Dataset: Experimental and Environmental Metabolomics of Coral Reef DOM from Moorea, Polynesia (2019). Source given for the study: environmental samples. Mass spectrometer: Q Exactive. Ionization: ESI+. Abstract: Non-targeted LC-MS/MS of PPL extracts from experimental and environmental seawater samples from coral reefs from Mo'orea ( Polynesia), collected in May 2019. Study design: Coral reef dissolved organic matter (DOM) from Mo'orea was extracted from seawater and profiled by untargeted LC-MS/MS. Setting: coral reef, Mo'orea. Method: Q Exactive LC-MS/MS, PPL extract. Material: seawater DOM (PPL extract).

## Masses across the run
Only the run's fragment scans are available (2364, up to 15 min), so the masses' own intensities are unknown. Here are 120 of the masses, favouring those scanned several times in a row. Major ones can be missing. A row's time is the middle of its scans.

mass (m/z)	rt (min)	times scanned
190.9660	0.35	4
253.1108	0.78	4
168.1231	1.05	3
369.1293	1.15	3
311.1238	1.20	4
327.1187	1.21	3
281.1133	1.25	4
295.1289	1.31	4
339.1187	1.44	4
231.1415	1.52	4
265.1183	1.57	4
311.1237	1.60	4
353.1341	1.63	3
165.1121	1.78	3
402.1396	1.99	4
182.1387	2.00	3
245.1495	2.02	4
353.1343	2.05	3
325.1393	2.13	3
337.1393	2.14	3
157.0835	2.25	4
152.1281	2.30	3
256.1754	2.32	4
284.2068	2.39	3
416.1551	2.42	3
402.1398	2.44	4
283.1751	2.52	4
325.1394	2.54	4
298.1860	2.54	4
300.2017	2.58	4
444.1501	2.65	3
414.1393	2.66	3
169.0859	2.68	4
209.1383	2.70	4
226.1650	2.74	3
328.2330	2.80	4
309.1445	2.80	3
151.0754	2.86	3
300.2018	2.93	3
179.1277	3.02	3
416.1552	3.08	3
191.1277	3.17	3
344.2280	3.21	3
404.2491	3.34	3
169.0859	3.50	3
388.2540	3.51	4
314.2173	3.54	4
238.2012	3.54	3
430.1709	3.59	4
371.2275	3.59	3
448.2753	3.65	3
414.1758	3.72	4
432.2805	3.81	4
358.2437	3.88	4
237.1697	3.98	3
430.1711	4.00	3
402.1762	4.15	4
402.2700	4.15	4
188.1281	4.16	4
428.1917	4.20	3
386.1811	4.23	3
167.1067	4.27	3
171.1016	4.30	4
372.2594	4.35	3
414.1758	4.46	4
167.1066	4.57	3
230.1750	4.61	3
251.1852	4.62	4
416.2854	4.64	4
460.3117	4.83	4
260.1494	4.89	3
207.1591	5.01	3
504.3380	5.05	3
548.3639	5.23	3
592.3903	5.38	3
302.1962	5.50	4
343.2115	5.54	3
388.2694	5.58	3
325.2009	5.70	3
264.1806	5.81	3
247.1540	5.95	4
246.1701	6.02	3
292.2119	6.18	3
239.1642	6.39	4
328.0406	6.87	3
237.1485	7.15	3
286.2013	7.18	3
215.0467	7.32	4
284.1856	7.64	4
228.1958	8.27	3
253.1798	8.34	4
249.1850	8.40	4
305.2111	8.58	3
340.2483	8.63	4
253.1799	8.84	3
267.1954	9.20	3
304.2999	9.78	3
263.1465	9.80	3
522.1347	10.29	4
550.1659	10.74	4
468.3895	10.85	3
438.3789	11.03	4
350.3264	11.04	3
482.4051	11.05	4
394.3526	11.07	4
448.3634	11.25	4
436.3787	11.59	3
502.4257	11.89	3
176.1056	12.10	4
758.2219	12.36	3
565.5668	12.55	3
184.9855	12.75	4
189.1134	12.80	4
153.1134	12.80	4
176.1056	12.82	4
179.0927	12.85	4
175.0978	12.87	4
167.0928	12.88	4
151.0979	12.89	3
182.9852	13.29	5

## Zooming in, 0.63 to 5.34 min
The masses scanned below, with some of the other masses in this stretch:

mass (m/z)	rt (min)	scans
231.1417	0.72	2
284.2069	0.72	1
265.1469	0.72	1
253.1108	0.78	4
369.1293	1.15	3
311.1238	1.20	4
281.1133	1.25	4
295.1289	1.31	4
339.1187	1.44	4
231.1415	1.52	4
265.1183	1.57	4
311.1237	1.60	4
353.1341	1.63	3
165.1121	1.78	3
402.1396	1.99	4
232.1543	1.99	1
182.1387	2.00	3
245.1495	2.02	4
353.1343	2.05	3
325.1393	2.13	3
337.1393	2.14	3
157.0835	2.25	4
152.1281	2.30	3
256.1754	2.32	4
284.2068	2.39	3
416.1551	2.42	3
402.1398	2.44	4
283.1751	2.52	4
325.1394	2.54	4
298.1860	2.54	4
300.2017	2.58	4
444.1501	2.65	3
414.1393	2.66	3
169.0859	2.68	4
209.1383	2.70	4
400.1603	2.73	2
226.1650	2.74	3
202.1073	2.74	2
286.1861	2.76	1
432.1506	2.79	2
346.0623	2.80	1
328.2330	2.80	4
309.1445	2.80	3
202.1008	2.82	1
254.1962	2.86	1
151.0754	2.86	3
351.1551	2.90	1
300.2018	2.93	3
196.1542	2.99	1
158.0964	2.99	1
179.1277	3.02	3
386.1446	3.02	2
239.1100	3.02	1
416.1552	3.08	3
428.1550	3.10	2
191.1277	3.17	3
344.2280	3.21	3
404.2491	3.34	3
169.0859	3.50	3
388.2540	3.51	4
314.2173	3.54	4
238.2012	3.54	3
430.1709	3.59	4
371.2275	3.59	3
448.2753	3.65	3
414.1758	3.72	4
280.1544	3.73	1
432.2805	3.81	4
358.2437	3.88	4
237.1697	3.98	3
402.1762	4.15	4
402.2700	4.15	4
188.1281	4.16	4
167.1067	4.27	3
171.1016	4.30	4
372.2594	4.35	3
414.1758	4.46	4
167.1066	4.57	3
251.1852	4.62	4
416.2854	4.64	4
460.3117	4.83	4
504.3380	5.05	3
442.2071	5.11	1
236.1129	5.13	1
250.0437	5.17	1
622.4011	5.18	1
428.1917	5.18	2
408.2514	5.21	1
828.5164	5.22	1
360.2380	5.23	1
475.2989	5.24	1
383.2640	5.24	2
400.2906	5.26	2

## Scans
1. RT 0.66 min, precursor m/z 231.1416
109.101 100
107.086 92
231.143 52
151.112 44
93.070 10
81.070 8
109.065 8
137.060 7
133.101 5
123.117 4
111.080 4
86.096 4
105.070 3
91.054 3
Best ion formula, uncertain: C12H23O2S+. This scan alone may not settle the call. Estimated probability 0.90.
Annotated peaks: 81.070: C6H9+ | 93.070: C7H9+ | 107.086: C8H11+ | 109.065: C7H9O+ | 109.101: C8H13+ | 111.080: C7H11O+ | 123.117: C9H15+ | 133.101: C10H13+ | 151.112: C10H15O+ | 231.143: C12H23O2S+ (precursor)

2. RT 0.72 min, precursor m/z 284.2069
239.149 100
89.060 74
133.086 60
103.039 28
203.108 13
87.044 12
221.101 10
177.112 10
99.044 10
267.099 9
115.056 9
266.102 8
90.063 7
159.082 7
Likely formula C12H26O6 ([M+NH4]+, ion C12H30NO6+). Estimated probability 0.88.
Annotated peaks: 87.044: C4H7O2+ | 89.060: C4H9O2+ | 99.044: C5H7O2+ | 103.039: C4H7O3+ | 133.086: C6H13O3+ | 239.149: C10H23O6+ (loss of C2H7N)

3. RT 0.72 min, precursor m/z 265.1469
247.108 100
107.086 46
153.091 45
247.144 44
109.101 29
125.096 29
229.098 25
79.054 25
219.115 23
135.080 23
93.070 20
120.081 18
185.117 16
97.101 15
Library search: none. Formula: undetermined. Small ions: 120.081 C8H10N+, 109.101 C8H13+, 107.086 C8H11+, 97.101 C7H13+, 93.070 C7H9+, 79.054 C6H7+. Often a marker: 120.081 (phenylalanine immonium); isomers are possible.

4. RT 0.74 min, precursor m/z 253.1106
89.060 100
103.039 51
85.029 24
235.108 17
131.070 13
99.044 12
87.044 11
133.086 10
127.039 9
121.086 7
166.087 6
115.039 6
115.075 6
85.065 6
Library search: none. Ranked ion formulas (unconfirmed): C10H21O5S+, score 0.15. Small ions: 133.086 C6H13O3+, 131.070 C6H11O3+, 121.086 C5H13O3+, 115.075 C6H11O2+, 103.039 C4H7O3+, 89.060 C4H9O2+, 87.044 C4H7O2+, 85.065 C5H9O+. Often a marker: 89.060 (polyethylene glycol unit); isomers are possible.

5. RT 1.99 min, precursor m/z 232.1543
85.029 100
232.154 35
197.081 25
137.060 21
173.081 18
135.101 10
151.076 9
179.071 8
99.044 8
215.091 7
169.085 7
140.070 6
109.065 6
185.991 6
Lipid: CAR 4:0 (C11H21NO4, [M+H]+).
Annotated peaks: 85.029: C4H5O2+ | 99.044: C5H7O2+ | 109.065: C7H9O+ | 135.101: C6H15O3+ (loss of C5H7NO) | 137.060: C8H9O2+ | 151.076: C9H11O2+ | 169.085: C9H13O3+ | 173.081: C8H13O4+ (loss of C3H9N) | 232.154: C11H22NO4+ (precursor)

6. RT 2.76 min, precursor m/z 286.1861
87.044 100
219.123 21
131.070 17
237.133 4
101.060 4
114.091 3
Likely formula C11H24O7 ([M+NH4]+, ion C11H28NO7+). Estimated probability 0.71.
Chance of each structure for C11H24O7 [M+NH4]+: COC(O)COCCOCCOCCOCCO (0.15) | other (0.85)
Annotated peaks: 87.044: C4H7O2+ | 101.060: C5H9O2+ | 131.070: C6H11O3+ | 219.123: C10H19O5+ | 237.133: C10H21O6+

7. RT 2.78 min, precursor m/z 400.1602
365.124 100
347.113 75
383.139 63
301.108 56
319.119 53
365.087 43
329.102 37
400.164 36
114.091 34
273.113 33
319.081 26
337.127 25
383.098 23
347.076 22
Ion formula C18H26NO9+; adduct and structure open. Estimated probability 1.00.
Annotated peaks: 273.113: C16H17O4+ | 301.108: C17H17O5+ | 319.081: C16H15O7+ | 319.119: C17H19O6+ | 329.102: C18H17O6+ | 347.113: C18H19O7+ (loss of 2 H2O + NH3) | 400.164: C18H26NO9+ (precursor)

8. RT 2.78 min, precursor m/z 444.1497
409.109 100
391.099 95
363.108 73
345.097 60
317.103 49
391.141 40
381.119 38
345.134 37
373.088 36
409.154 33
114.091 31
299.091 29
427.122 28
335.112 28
Ion formula C19H26NO11+; adduct and structure open. Estimated probability 1.00.
Annotated peaks: 299.091: C17H15O5+ | 317.103: C17H17O6+ | 335.112: C17H19O7+ | 345.097: C18H17O7+ | 363.108: C18H19O8+ | 381.119: C18H21O9+ (loss of CH5NO2)

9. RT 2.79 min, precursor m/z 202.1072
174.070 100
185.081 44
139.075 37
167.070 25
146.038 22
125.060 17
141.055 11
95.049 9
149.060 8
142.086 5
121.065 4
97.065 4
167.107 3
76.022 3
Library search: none. Formula: undetermined. Mass differences fit NH3 to 185.081, H2O + NH3 to 167.070. Small ions: 141.055 C7H9O3+, 139.075 C8H11O2+, 125.060 C7H9O2+, 95.049 C6H7O+.

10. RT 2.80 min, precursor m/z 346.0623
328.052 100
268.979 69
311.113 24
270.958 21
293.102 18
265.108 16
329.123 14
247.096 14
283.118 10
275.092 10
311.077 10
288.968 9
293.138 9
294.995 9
Likely metal adduct ion. Estimated probability 0.57.

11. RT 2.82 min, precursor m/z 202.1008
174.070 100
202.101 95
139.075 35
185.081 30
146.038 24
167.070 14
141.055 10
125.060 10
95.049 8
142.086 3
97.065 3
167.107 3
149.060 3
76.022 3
Likely formula C8H15N3OS ([M+H]+, ion C8H16N3OS+). This scan alone may not settle the call. Estimated probability 0.76.
Annotated peaks: 95.049: C6H7O+ | 146.038: C4H8N3OS+ (loss of C4H8) | 174.070: C6H12N3OS+ (loss of C2H4) | 202.101: C8H16N3OS+ (precursor)

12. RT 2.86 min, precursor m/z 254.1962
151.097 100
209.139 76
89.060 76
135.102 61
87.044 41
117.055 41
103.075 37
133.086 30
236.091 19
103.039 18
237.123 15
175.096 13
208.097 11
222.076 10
Likely formula C11H24O5 ([M+NH4]+, ion C11H28NO5+). Estimated probability 0.87.
Annotated peaks: 87.044: C4H7O2+ | 89.060: C4H9O2+ | 103.039: C4H7O3+ | 103.075: C5H11O2+ | 117.055: C5H9O3+ | 133.086: C6H13O3+ | 135.102: C6H15O3+ | 151.097: C6H15O4+ | 209.139: C9H21O5+ (loss of C2H7N)

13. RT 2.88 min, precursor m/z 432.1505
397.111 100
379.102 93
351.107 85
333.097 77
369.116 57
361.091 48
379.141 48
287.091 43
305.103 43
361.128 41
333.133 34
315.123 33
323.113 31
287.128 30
Likely formula C18H22O11 ([M+NH4]+, ion C18H26NO11+). Estimated probability 0.91.
Annotated peaks: 287.091: C16H15O5+ | 287.128: C17H19O4+ | 305.103: C16H17O6+ | 323.113: C16H19O7+ | 333.097: C17H17O7+ | 351.107: C17H19O8+ | 361.091: C18H17O8+ | 379.102: C18H19O9+ (loss of 2 H2O + NH3)

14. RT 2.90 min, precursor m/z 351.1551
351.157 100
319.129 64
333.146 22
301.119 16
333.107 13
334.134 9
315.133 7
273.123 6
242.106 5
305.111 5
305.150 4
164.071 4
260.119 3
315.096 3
Best ion formula, uncertain: C17H23N2O6+. Estimated probability 0.85.
Annotated peaks: 164.071: C9H10NO2+ | 273.123: C15H17N2O3+ (loss of C2H6O3) | 301.119: C16H17N2O4+ | 305.150: C16H21N2O4+ (loss of CH2O2) | 319.129: C16H19N2O5+ (loss of CH4O) | 351.157: C17H23N2O6+ (precursor)

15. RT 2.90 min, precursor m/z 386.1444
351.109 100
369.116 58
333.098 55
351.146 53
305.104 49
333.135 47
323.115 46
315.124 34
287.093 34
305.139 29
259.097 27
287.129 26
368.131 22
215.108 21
Ion formula C17H24NO9+; adduct and structure open. This scan alone may not settle the call.

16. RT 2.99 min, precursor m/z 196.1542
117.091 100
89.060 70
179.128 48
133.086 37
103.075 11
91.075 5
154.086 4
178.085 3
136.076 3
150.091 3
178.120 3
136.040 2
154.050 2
[M+NH4]+ of C8H18O4, probably 2-[2-(2-Ethoxyethoxy)ethoxy]ethanol, CCOCCOCCOCCO. Estimated probability 0.73.
Chance of each structure for C8H18O4 [M+NH4]+: 2-[2-(2-Ethoxyethoxy)ethoxy]ethanol, CCOCCOCCOCCO (0.73) | other (0.27)
Annotated peaks: 89.060: C4H9O2+ | 91.075: C4H11O2+ | 103.075: C5H11O2+ from *COCCOCC | 117.091: C6H13O2+ from *CCOCCOCC | 133.086: C6H13O3+ | 179.128: C8H19O4+ (loss of NH3)

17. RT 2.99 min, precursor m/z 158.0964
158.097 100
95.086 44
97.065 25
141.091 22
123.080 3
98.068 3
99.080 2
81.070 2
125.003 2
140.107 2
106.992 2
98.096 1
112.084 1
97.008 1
Best ion formula, uncertain: C11H12N+.

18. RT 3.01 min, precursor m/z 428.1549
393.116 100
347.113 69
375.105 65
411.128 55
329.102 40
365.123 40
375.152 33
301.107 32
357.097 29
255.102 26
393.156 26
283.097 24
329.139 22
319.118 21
Ion formula C19H26NO10+; adduct and structure open. Estimated probability 0.99.
Annotated peaks: 255.102: C16H15O3+ | 283.097: C17H15O4+ | 301.107: C17H17O5+ | 319.118: C17H19O6+ | 329.102: C18H17O6+ | 347.113: C18H19O7+ | 357.097: C19H17O7+ | 365.123: C18H21O8+ (loss of CH5NO2) | 375.152: C16H25NO9+• | 411.128: C19H23O10+ (loss of NH3)

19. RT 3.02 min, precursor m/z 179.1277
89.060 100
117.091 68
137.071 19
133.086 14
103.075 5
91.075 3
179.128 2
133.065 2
Elutes with scan 16, and the two masses fit one molecule, C8H18O4, as [M+NH4]+ there and [M+H]+ here. Tentatively 2-[2-(2-Ethoxyethoxy)ethoxy]ethanol, CCOCCOCCOCCO (C8H18O4, [M+H]+). Estimated probability 0.59.
Chance of each structure for C8H18O4 [M+H]+: 2-[2-(2-Ethoxyethoxy)ethoxy]ethanol, CCOCCOCCOCCO (0.59) | 2-(2-(2-ethoxyethoxy)ethoxy)ethanol, COCCOCCOCCOC (0.10) | other (0.31)
Annotated peaks: 89.060: C4H9O2+ (loss of C4H10O2) | 103.075: C5H11O2+ (loss of C3H8O2) | 117.091: C6H13O2+ (loss of C2H6O2) | 133.086: C6H13O3+ (loss of C2H6O) | 179.128: C8H19O4+ (precursor)

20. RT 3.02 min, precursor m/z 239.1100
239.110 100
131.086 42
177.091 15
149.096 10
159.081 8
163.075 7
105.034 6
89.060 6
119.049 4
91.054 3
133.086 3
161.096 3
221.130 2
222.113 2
Best ion formula, uncertain: C13H19O2S+. The call may need more than this one scan. Estimated probability 0.75.
Annotated peaks: 91.054: C7H7+ | 105.034: C7H5O+ | 119.049: C8H7O+ | 131.086: C10H11+ | 149.096: C10H13O+ (loss of C3H6OS) | 159.081: C11H11O+ | 161.096: C11H13O+ (loss of C2H6OS) | 163.075: C10H11O2+ (loss of C3H8S) | 177.091: C11H13O2+ (loss of C2H6S) | 239.110: C13H19O2S+ (precursor)

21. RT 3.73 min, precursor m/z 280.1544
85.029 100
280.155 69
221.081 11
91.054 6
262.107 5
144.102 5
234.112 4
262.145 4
Ion formula C15H22NO4+; adduct and structure open. Estimated probability 1.00.
Annotated peaks: 85.029: C4H5O2+ | 91.054: C7H7+ | 144.102: C7H14NO2+ | 221.081: C12H13O4+ (loss of C3H9N) | 234.112: C13H16NO3+ (loss of C2H6O) | 280.155: C15H22NO4+ (precursor)

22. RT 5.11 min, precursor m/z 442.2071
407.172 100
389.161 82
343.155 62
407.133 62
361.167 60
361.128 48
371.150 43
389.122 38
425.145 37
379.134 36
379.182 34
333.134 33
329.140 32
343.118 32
Likely formula C21H28O9 ([M+NH4]+, ion C21H32NO9+).

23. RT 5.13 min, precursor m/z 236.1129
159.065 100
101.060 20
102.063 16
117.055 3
[M+NH4]+ of C9H14O6, probably triacetin, CC(=O)OCC(COC(C)=O)OC(C)=O. Estimated probability 0.73.
Chance of each structure for C9H14O6 [M+NH4]+: triacetin, CC(=O)OCC(COC(C)=O)OC(C)=O (0.73) | 1,1-diacetyloxypropan-2-yl acetate, CC(=O)OC(C)C(OC(C)=O)OC(C)=O (0.06) | other (0.21)
Annotated peaks: 101.060: C5H9O2+ | 159.065: C7H11O4+ (loss of C2H7NO2)

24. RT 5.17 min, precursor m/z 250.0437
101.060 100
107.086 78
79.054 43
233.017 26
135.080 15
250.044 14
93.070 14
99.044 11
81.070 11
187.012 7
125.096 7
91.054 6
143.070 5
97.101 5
Likely formula C9H13BrO2 ([M+NH4]+, ion C9H17BrNO2+). Estimated probability 0.86.
Annotated peaks: 79.054: C6H7+ | 81.070: C6H9+ | 91.054: C7H7+ | 93.070: C7H9+ | 97.101: C7H13+ | 99.044: C5H7O2+ | 101.060: C5H9O2+ | 107.086: C8H11+ | 125.096: C8H13O+ | 135.080: C9H11O+ | 187.012: C8H12Br+ (loss of CH5NO2) | 233.017: C9H14BrO2+ (loss of NH3) | 250.044: C9H17BrNO2+ (precursor)

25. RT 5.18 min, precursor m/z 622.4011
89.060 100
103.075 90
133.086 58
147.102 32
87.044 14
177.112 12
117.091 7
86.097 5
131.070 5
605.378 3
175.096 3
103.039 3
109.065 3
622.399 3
Tentatively COCCOCCOCCOCCOCCOCCOCCOCCOCCOCCOCCOCCOCCO (C27H56O14, [M+NH4]+). Estimated probability 0.64. Likely class: Organooxygen compounds.
Chance of each structure for C27H56O14 [M+NH4]+: COCCOCCOCCOCCOCCOCCOCCOCCOCCOCCOCCOCCOCCO (0.64) | other (0.36)
Annotated peaks: 87.044: C4H7O2+ | 89.060: C4H9O2+ | 103.075: C5H11O2+ | 117.091: C6H13O2+ | 131.070: C6H11O3+ | 133.086: C6H13O3+ | 147.102: C7H15O3+ | 177.112: C8H17O4+ | 622.399: C27H60NO14+ (precursor)

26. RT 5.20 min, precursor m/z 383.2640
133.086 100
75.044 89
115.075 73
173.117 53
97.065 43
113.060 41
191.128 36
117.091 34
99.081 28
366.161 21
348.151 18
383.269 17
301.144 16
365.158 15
Likely formula C18H38O8 ([M+H]+, ion C18H39O8+). Estimated probability 0.89.
Annotated peaks: 75.044: C3H7O2+ | 97.065: C6H9O+ | 99.081: C6H11O+ | 113.060: C6H9O2+ | 115.075: C6H11O2+ | 117.091: C6H13O2+ | 133.086: C6H13O3+ | 173.117: C9H17O3+ | 191.128: C9H19O4+

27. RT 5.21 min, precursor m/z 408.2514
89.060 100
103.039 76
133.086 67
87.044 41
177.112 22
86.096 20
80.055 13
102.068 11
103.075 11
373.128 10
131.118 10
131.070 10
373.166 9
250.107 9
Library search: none. Formula: undetermined. Small ions: 133.086 C6H13O3+, 131.118 C6H15N2O+, 131.070 C6H11O3+, 103.075 C5H11O2+, 103.039 C4H7O3+, 89.060 C4H9O2+, 87.044 C4H7O2+, 86.096 C5H12N+. Often a marker: 133.086 (polyethylene glycol unit), 89.060 (polyethylene glycol unit), 86.096 (leucine or isoleucine immonium); isomers are possible.

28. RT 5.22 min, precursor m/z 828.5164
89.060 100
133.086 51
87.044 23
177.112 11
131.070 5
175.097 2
[M+NH4]+ of C36H74O19, probably OCCOCCOCCOCCOCCOCCOCCOCCOCCOCCOCCOCCOCCOCCOCCOCCOCCOCCO. Estimated probability 0.70.
Chance of each structure for C36H74O19 [M+NH4]+: OCCOCCOCCOCCOCCOCCOCCOCCOCCOCCOCCOCCOCCOCCOCCOCCOCCOCCO (0.70) | other (0.30)
Annotated peaks: 87.044: C4H7O2+ | 89.060: C4H9O2+ from *CCOCCO | 131.070: C6H11O3+ | 133.086: C6H13O3+ from *CCOCCOCCO | 177.112: C8H17O4+ from *CCOCCOCCOCCO

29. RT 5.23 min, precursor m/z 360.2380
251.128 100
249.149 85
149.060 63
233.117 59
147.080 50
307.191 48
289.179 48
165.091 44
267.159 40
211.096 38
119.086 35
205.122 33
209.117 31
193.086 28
Likely formula C18H30O6 ([M+NH4]+, ion C18H34NO6+). Estimated probability 0.90.
Annotated peaks: 119.086: C9H11+ | 147.080: C10H11O+ | 149.060: C9H9O2+ | 165.091: C10H13O2+ | 193.086: C11H13O3+ | 249.149: C15H21O3+ | 267.159: C15H23O4+ | 289.179: C18H25O3+ | 307.191: C18H27O4+ (loss of 2 H2O + NH3)

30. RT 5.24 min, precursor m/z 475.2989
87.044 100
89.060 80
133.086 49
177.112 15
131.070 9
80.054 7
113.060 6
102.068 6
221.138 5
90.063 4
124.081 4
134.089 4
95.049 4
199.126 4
Best ion formula, uncertain: C28H44O4P+. The call may need more than this one scan.

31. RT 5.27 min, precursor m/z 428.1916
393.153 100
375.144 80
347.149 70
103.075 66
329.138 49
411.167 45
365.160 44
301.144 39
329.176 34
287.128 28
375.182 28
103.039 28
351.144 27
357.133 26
Likely formula C20H26O9 ([M+NH4]+, ion C20H30NO9+). Estimated probability 0.96.
Annotated peaks: 103.039: C4H7O3+ | 103.075: C5H11O2+ | 287.128: C17H19O4+ | 301.144: C18H21O4+ | 329.138: C19H21O5+ | 347.149: C19H23O6+ | 351.144: C18H23O7+ (loss of C2H7NO2) | 357.133: C20H21O6+ | 365.160: C19H25O7+ (loss of CH5NO2) | 375.144: C20H23O7+ (loss of 2 H2O + NH3)

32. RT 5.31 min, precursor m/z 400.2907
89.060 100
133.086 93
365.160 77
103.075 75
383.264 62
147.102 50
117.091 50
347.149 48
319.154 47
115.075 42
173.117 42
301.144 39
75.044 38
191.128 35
Appears at about the same time as scan 26, and together they fit one molecule, C18H38O8, as [M+H]+ there and [M+NH4]+ here. So this ion is probably C18H42NO8+.
Annotated peaks: 75.044: C3H7O2+ | 89.060: C4H9O2+ | 103.075: C5H11O2+ | 115.075: C6H11O2+ | 117.091: C6H13O2+ | 133.086: C6H13O3+ | 147.102: C7H15O3+ | 173.117: C9H17O3+ | 191.128: C9H19O4+ | 383.264: C18H39O8+ (loss of NH3)

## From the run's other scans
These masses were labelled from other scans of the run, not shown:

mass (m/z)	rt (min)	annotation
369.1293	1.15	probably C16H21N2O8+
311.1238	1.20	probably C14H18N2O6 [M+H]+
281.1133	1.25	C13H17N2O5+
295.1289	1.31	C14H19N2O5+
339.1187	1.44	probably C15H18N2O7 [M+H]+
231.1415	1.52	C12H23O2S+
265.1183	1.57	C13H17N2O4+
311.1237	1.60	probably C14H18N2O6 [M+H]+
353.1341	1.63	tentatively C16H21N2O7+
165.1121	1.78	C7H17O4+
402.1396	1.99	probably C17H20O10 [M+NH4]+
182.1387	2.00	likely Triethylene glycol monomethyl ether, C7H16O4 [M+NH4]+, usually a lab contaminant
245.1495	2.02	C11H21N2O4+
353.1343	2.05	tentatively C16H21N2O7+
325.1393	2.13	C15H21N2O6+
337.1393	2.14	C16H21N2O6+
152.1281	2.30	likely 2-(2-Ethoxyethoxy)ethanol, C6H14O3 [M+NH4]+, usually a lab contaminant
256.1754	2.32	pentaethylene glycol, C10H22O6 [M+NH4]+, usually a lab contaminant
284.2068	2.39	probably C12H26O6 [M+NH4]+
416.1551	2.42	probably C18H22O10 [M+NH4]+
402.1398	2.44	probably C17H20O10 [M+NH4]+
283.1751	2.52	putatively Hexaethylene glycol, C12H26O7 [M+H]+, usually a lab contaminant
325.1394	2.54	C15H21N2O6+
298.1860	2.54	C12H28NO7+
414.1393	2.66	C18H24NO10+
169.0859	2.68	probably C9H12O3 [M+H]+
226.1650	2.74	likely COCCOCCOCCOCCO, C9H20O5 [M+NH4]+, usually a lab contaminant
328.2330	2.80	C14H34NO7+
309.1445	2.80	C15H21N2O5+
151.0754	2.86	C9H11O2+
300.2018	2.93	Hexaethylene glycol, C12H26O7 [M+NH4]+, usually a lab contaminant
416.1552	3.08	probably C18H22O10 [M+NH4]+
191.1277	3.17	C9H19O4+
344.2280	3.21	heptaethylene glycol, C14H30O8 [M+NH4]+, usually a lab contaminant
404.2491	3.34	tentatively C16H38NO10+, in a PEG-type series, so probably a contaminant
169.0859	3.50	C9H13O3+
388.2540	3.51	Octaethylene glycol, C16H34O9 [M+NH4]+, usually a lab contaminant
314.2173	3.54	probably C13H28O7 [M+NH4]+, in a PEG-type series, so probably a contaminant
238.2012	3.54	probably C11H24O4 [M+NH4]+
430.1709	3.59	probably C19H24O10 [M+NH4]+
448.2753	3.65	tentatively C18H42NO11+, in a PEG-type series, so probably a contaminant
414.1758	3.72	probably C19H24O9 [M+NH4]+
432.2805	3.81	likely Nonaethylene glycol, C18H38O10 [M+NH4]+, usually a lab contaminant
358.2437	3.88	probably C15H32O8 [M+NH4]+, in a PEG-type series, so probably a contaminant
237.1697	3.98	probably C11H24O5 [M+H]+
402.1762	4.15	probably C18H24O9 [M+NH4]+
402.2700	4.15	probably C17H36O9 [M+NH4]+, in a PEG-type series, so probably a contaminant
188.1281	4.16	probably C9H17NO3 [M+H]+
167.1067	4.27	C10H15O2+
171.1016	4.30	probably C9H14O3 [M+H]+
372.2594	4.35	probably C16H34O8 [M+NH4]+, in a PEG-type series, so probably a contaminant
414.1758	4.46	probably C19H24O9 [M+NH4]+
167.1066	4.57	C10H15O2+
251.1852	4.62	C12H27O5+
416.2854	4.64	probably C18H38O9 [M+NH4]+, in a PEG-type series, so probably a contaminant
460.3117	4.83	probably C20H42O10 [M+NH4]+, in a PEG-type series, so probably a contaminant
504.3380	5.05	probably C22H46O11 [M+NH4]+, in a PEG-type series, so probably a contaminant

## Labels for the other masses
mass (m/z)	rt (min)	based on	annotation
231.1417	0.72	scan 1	tentatively C12H23O2S+
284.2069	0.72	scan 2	probably C12H26O6 [M+NH4]+
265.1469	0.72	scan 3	unknown
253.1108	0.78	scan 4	unknown
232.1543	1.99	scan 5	CAR 4:0, C11H21NO4 [M+H]+
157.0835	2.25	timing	probably [M+Na]+ of the molecule that gives 152.1281 (likely 2-(2-Ethoxyethoxy)ethanol), usually a lab contaminant
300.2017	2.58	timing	probably [M+NH4]+ of the molecule that gives 283.1751 (putatively Hexaethylene glycol), usually a lab contaminant
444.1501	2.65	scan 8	C19H26NO11+
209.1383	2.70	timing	probably [M+H]+ of the molecule that gives 226.1650 (likely COCCOCCOCCOCCO), usually a lab contaminant
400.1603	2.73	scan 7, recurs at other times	C18H26NO9+ (perhaps background, or a peak's tail)
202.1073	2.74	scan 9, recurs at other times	unknown (perhaps background, or a peak's tail)
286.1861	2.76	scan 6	probably C11H24O7 [M+NH4]+
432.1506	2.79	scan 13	probably C18H22O11 [M+NH4]+
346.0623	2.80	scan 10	probably a metal adduct ion
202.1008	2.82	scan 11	probably C8H15N3OS [M+H]+
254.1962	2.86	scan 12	probably C11H24O5 [M+NH4]+
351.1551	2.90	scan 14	tentatively C17H23N2O6+
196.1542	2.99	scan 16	likely 2-[2-(2-Ethoxyethoxy)ethoxy]ethanol, C8H18O4 [M+NH4]+, usually a lab contaminant
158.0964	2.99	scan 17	tentatively C11H12N+
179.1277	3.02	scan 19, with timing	probably [M+H]+ of the molecule that gives 196.1542 (likely 2-[2-(2-Ethoxyethoxy)ethoxy]ethanol), usually a lab contaminant
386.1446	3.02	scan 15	probably C17H24NO9+
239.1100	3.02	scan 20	tentatively C13H19O2S+
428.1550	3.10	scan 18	C19H26NO10+
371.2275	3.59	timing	probably [M+H]+ of the molecule that gives 388.2540 (Octaethylene glycol), usually a lab contaminant
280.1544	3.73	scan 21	C15H22NO4+
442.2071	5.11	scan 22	probably C21H28O9 [M+NH4]+
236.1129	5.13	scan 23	likely triacetin, C9H14O6 [M+NH4]+
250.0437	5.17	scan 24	probably C9H13BrO2 [M+NH4]+
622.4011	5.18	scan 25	tentatively COCCOCCOCCOCCOCCOCCOCCOCCOCCOCCOCCOCCOCCO, C27H56O14 [M+NH4]+, usually a lab contaminant
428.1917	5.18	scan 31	probably C20H26O9 [M+NH4]+
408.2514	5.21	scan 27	unknown
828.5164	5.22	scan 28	likely OCCOCCOCCOCCOCCOCCOCCOCCOCCOCCOCCOCCOCCOCCOCCOCCOCCOCCO, C36H74O19 [M+NH4]+, usually a lab contaminant
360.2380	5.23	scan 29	probably C18H30O6 [M+NH4]+
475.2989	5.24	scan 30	tentatively C28H44O4P+
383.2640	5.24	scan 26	probably C18H38O8 [M+H]+
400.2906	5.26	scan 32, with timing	probably [M+NH4]+ of the molecule that gives 383.2640 (C18H38O8)

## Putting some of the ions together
- At 2.30 min, 2 masses probably come from one molecule, likely 2-(2-Ethoxyethoxy)ethanol (C6H14O3), usually a lab contaminant: 152.1281 [M+NH4]+ and 157.0835 [M+Na]+.
- At 2.52 min, 2 masses probably come from one molecule, putatively Hexaethylene glycol (C12H26O7), usually a lab contaminant: 283.1751 [M+H]+ and 300.2017 [M+NH4]+.
- At 2.74 min, 2 masses probably come from one molecule, likely COCCOCCOCCOCCO (C9H20O5), usually a lab contaminant: 226.1650 [M+NH4]+ and 209.1383 [M+H]+.
- At 2.99 min, 2 masses probably come from one molecule, likely 2-[2-(2-Ethoxyethoxy)ethoxy]ethanol (C8H18O4), usually a lab contaminant: 196.1542 [M+NH4]+ and 179.1277 [M+H]+.
- At 3.51 min, 2 masses probably come from one molecule, Octaethylene glycol (C16H34O9), usually a lab contaminant: 388.2540 [M+NH4]+ and 371.2275 [M+H]+.
- At 5.24 min, 2 masses probably come from one molecule, C18H38O8: 383.2640 [M+H]+ and 400.2906 [M+NH4]+.